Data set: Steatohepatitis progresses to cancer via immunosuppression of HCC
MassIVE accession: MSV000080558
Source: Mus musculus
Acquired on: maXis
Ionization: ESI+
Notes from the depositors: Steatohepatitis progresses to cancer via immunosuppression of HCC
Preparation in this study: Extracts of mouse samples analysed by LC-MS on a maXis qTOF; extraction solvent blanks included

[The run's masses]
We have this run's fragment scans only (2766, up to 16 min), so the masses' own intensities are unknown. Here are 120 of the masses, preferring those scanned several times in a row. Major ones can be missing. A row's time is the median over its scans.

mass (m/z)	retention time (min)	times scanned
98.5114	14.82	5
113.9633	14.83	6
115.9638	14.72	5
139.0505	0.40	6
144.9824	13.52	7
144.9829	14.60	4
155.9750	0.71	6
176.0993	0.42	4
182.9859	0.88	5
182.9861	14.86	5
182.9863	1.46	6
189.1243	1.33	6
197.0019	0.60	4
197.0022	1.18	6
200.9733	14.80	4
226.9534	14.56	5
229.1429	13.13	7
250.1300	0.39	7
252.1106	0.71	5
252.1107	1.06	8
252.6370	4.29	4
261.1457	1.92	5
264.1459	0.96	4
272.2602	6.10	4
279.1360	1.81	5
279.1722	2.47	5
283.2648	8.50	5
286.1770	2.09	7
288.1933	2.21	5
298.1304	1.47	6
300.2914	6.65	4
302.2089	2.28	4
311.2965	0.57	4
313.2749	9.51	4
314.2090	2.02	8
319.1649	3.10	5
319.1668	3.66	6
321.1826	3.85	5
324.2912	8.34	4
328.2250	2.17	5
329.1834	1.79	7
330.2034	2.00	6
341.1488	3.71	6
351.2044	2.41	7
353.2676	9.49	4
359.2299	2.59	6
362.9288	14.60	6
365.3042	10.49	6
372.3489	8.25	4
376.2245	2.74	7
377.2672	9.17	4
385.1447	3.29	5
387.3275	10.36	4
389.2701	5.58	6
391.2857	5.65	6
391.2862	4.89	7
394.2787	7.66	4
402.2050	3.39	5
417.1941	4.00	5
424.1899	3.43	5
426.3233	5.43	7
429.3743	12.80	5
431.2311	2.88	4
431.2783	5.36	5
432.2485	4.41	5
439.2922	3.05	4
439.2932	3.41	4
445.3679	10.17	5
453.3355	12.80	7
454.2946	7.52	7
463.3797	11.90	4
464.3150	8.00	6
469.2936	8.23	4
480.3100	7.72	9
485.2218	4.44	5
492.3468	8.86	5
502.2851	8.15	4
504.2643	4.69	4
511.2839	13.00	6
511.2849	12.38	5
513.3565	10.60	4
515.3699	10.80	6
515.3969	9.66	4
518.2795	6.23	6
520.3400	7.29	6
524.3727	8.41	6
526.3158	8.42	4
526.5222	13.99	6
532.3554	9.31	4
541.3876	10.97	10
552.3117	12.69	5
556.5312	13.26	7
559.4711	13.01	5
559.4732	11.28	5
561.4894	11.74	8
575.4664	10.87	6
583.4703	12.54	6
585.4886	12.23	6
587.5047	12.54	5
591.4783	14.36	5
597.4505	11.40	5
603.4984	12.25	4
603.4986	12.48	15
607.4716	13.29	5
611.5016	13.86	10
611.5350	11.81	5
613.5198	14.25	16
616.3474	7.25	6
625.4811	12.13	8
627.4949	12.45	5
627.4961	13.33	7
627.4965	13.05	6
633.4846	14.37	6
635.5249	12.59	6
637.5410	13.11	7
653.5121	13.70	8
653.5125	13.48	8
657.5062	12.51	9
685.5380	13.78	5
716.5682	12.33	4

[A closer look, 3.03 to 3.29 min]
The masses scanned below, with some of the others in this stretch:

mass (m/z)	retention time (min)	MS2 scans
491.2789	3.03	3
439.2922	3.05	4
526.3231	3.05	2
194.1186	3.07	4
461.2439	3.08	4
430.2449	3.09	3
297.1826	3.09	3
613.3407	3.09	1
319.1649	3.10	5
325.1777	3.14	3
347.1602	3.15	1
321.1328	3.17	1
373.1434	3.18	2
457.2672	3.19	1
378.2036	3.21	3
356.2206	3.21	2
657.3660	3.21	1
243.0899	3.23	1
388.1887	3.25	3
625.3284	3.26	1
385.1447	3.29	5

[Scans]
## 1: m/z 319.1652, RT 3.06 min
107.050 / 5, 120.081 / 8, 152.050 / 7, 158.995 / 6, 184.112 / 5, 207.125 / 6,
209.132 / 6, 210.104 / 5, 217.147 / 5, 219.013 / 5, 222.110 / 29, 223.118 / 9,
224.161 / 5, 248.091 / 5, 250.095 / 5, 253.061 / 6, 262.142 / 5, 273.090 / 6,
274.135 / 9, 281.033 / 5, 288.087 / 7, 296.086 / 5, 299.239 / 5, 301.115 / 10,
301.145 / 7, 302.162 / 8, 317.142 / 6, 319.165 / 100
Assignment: Tentative composition C17H23N2O4+. A better scan would help confirm this.

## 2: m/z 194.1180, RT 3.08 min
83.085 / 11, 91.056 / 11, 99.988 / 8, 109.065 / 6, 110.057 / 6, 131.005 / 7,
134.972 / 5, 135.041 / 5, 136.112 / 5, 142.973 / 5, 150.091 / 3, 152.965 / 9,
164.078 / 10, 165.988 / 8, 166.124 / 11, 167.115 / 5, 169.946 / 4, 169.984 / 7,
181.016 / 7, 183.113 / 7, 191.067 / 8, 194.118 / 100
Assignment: Ion C11H16NO2+, likely [M+H]+ of C11H15NO2; structure open.

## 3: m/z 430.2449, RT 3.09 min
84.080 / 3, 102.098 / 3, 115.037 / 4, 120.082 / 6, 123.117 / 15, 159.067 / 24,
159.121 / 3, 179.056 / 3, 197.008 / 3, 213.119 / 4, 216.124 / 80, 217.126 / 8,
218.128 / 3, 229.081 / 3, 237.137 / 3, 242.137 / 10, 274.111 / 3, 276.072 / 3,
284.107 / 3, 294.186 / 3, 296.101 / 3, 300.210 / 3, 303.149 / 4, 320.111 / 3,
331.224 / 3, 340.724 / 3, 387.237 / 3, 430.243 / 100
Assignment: Tentatively COC(=O)CCC(=O)OCCN1C(C)(C)CC(OC(=O)CCC(=O)OC)CC1(C)C (C21H35NO8, [M+H]+). Likely class: Carboxylic acids and derivatives. A better scan would help confirm this.
Annotated peaks:
120.082 C8H10N+
123.117 C9H15+
216.124 C10H18NO4+
276.072 C10H14NO8+
430.243 C21H36NO8+ precursor
Ranked candidates for C21H35NO8 [M+H]+:
COC(=O)CCC(=O)OCCN1C(C)(C)CC(OC(=O)CCC(=O)OC)CC1(C)C, p=61%
something else, p=39%

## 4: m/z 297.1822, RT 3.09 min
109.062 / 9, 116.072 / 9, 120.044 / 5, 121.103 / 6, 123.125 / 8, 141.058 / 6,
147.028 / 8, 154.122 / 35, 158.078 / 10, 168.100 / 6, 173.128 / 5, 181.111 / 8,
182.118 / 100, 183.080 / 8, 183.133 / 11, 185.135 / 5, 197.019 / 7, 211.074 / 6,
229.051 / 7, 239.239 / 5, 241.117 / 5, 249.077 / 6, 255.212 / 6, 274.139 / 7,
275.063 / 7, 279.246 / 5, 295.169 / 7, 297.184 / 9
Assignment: Tentative composition C15H25N2O4+.
Annotated peaks:
109.062 C2H9N2O3+
116.072 C5H10NO2+
120.044 C7H6NO+
173.128 C8H17N2O2+
182.118 C10H16NO2+
297.184 C15H25N2O4+ precursor

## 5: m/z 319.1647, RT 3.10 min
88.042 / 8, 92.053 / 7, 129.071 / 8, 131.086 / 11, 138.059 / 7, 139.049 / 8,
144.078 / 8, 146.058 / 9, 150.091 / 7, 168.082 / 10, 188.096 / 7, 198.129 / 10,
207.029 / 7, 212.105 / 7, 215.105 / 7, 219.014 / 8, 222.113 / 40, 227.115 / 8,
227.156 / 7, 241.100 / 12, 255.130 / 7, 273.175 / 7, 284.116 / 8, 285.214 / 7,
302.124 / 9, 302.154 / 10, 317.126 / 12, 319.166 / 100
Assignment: Tentative composition C17H23N2O4+. A better scan would help confirm this.

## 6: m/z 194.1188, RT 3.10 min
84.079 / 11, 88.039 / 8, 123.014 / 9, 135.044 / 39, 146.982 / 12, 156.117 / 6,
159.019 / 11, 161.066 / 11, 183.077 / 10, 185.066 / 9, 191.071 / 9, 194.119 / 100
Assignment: Tentative composition C11H16NO2+.

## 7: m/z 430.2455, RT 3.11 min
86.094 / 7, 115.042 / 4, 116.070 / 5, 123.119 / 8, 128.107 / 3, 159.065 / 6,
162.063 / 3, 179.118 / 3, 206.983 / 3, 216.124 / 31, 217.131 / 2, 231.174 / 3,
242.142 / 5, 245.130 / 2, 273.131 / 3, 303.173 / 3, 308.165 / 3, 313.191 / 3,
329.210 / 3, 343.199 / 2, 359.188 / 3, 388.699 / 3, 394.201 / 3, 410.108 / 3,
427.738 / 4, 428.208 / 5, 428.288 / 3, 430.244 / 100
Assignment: Tentatively COC(=O)CCC(=O)OCCN1C(C)(C)CC(OC(=O)CCC(=O)OC)CC1(C)C (C21H35NO8, [M+H]+). Likely class: Carboxylic acids and derivatives. A better scan would help confirm this.
Annotated peaks:
115.042 C8H5N+•
116.070 C5H10NO2+
128.107 C7H14NO+
159.065 C7H11O4+
216.124 C10H18NO4+
231.174 C16H23O+
359.188 C21H27O5+
430.244 C21H36NO8+ precursor
Ranked candidates for C21H35NO8 [M+H]+:
COC(=O)CCC(=O)OCCN1C(C)(C)CC(OC(=O)CCC(=O)OC)CC1(C)C, p=61%
something else, p=39%

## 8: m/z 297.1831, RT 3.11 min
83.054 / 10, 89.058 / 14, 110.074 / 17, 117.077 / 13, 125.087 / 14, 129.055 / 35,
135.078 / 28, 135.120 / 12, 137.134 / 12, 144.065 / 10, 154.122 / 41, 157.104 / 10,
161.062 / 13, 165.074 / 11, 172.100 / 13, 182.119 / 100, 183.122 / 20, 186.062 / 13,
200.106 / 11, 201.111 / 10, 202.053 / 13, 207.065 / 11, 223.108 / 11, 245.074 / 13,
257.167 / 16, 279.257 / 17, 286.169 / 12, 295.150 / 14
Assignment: Tentative composition C15H25N2O4+. A better scan would help confirm this.

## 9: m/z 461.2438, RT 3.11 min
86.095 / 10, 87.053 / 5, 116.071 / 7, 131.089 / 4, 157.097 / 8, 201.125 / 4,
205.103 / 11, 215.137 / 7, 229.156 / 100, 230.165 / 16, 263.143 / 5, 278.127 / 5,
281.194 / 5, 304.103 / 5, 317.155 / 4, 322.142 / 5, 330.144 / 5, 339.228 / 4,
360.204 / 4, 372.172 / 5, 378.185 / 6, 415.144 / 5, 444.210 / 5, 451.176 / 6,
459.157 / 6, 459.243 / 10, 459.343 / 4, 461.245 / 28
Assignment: Ion C20H37N4O6S+, likely [M+H]+ of C20H36N4O6S; structure open. Likely class: Carboxylic acids and derivatives. A better scan would help confirm this.
Annotated peaks:
116.071 C5H10NO2+
131.089 C7H15S+
157.097 C7H13N2O2+
229.156 C11H21N2O3+
230.165 C14H20N3+
281.194 C17H29OS+
317.155 C14H25N2O4S+
322.142 C12H24N3O5S+
339.228 C18H31N2O4+
378.185 C19H28N3O3S+
461.245 C20H37N4O6S+ precursor
Ranked candidates for C20H36N4O6S [M+H]+:
CCC(C)C(NC(=O)C1CCCN1C(=O)C(CCSC)NC(=O)C(N)C(C)O)C(=O)O (in silico), p=11%
CSCCC(NC(=O)C(N)C(C)O)C(=O)N1CCCC1C(=O)NC(CC(C)C)C(=O)O (in silico), p=5%
something else, p=84%

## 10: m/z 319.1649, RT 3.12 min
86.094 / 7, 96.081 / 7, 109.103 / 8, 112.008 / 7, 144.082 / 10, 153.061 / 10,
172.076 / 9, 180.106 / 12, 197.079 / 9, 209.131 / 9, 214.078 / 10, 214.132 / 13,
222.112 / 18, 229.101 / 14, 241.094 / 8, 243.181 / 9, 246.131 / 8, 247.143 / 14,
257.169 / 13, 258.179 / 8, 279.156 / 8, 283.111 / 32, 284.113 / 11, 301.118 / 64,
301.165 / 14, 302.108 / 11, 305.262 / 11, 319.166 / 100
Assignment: Tentative composition C17H23N2O4+. A better scan would help confirm this. Much of the strong signal is not assigned to this ion.

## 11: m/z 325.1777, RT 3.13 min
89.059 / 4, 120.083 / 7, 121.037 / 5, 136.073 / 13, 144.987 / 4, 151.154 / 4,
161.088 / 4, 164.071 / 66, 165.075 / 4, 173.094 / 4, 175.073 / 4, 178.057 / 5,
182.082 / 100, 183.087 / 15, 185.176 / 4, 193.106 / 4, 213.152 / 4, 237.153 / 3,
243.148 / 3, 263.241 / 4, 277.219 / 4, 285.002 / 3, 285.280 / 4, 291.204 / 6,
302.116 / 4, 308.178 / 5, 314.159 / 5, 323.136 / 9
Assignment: Tentative composition C16H25N2O5+. This ion alone may not settle the call.
Annotated peaks:
164.071 C9H10NO2+
182.082 C9H12NO3+
193.106 C8H17O5+

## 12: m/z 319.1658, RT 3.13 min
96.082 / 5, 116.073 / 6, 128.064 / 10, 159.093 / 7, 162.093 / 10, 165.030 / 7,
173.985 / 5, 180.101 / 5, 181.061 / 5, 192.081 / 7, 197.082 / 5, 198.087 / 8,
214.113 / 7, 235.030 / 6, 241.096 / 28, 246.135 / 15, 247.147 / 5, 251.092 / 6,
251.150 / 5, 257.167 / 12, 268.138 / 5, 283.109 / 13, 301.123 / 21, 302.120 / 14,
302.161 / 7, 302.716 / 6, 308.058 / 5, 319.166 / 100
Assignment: Tentative composition C17H23N2O4+. A better scan would help confirm this.

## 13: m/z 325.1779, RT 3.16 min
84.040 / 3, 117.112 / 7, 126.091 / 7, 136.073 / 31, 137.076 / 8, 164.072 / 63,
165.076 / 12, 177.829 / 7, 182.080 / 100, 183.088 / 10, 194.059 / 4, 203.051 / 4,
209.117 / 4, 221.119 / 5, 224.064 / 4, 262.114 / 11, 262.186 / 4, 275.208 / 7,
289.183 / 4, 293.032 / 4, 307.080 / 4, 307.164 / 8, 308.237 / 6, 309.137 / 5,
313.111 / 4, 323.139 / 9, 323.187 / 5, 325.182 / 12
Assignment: Tentative composition C16H25N2O5+. A better scan would help confirm this.

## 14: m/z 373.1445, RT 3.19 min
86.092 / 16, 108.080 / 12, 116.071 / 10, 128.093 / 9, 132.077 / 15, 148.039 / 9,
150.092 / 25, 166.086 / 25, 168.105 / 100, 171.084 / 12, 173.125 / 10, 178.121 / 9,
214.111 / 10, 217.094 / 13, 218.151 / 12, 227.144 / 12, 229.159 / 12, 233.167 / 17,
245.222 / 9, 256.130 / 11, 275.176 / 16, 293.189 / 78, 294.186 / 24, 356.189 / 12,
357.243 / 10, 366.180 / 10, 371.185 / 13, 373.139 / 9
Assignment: Fragments with one fitting formula: 150.092 C9H12NO+, 116.071 C5H10NO2+. Formula: undetermined. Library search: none.

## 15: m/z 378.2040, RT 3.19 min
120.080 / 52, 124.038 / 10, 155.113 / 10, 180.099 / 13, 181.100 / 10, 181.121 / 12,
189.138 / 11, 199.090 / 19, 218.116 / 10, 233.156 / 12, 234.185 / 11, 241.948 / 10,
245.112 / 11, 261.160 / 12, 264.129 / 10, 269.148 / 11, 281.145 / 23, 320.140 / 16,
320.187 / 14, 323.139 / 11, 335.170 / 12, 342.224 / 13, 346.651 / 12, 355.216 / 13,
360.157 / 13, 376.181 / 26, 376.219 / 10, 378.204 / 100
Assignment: Formula: undetermined. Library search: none.

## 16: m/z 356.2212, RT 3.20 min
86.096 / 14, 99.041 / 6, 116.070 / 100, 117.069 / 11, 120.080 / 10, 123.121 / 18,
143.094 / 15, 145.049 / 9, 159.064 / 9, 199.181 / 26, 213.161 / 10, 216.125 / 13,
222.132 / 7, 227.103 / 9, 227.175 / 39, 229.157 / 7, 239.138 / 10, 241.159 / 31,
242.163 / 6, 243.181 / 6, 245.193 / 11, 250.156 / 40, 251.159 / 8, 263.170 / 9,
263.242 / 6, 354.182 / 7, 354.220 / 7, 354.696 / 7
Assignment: Tentative composition C17H30N3O5+. A better scan would help confirm this.
Annotated peaks:
86.096 C5H12N+
116.070 C5H10NO2+
117.069 C9H9+
145.049 C6H9O4+
199.181 C11H23N2O+
213.161 C11H21N2O2+
216.125 C10H18NO4+
227.103 C10H15N2O4+
227.175 C12H23N2O2+
239.138 C12H19N2O3+
241.159 C15H19N3+•
250.156 C13H20N3O2+

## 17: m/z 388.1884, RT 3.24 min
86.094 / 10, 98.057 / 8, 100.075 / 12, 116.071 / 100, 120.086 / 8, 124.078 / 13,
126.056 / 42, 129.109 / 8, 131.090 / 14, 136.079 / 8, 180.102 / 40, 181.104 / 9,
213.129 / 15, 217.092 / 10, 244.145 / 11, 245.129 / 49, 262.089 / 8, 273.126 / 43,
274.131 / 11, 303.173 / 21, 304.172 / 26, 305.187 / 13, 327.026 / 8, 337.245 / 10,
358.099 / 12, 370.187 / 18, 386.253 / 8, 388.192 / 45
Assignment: Ion C20H26N3O5+, likely [M+H]+ of C20H25N3O5; structure open.
Annotated peaks:
116.071 C5H10NO2+
126.056 C6H8NO2+
180.102 C10H14NO2+
213.129 C15H17O+
244.145 C14H18N3O+
245.129 C14H17N2O2+
273.126 C18H15N3+•
303.173 C17H23N2O3+ loss of C3H3NO2
305.187 C17H25N2O3+ loss of C3HNO2
388.192 C20H26N3O5+ precursor
Ranked candidates for C20H25N3O5 [M+H]+:
O=C1CCN(C(=O)NC(Cc2ccccc2)C(=O)N2CCCC2C(=O)O)CC1, p=21%
something else, p=79%

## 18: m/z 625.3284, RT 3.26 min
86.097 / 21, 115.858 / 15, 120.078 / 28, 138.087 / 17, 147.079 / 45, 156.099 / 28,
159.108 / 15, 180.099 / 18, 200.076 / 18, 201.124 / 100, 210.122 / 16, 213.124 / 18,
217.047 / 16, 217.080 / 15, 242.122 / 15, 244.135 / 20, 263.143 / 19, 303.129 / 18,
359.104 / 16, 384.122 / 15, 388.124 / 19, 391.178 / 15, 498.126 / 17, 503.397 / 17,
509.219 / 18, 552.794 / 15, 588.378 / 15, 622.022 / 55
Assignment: Fragments with one fitting formula: 86.097 C5H12N+. Commonly read as 86.097 (leucine or isoleucine immonium), though other structures fit. Formula: undetermined. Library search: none.

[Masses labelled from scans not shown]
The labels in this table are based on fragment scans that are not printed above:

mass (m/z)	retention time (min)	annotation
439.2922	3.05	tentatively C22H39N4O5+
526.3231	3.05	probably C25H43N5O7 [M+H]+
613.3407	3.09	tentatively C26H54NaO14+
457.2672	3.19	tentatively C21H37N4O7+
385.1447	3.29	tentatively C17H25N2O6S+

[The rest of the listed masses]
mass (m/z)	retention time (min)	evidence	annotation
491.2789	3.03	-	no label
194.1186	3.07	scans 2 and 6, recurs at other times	probably C11H15NO2 [M+H]+ (perhaps background, or a peak's tail)
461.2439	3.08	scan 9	probably C20H36N4O6S [M+H]+
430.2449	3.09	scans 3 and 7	tentatively COC(=O)CCC(=O)OCCN1C(C)(C)CC(OC(=O)CCC(=O)OC)CC1(C)C, C21H35NO8 [M+H]+, usually a lab contaminant
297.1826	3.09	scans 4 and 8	tentatively C15H25N2O4+
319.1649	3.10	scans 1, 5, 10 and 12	tentatively C17H23N2O4+
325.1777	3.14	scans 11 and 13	tentatively C16H25N2O5+
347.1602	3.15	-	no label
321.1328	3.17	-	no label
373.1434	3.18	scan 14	no label
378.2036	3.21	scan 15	no label
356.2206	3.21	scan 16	tentatively C17H30N3O5+
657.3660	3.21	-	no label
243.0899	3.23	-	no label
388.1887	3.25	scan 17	probably C20H25N3O5 [M+H]+
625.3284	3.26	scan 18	no label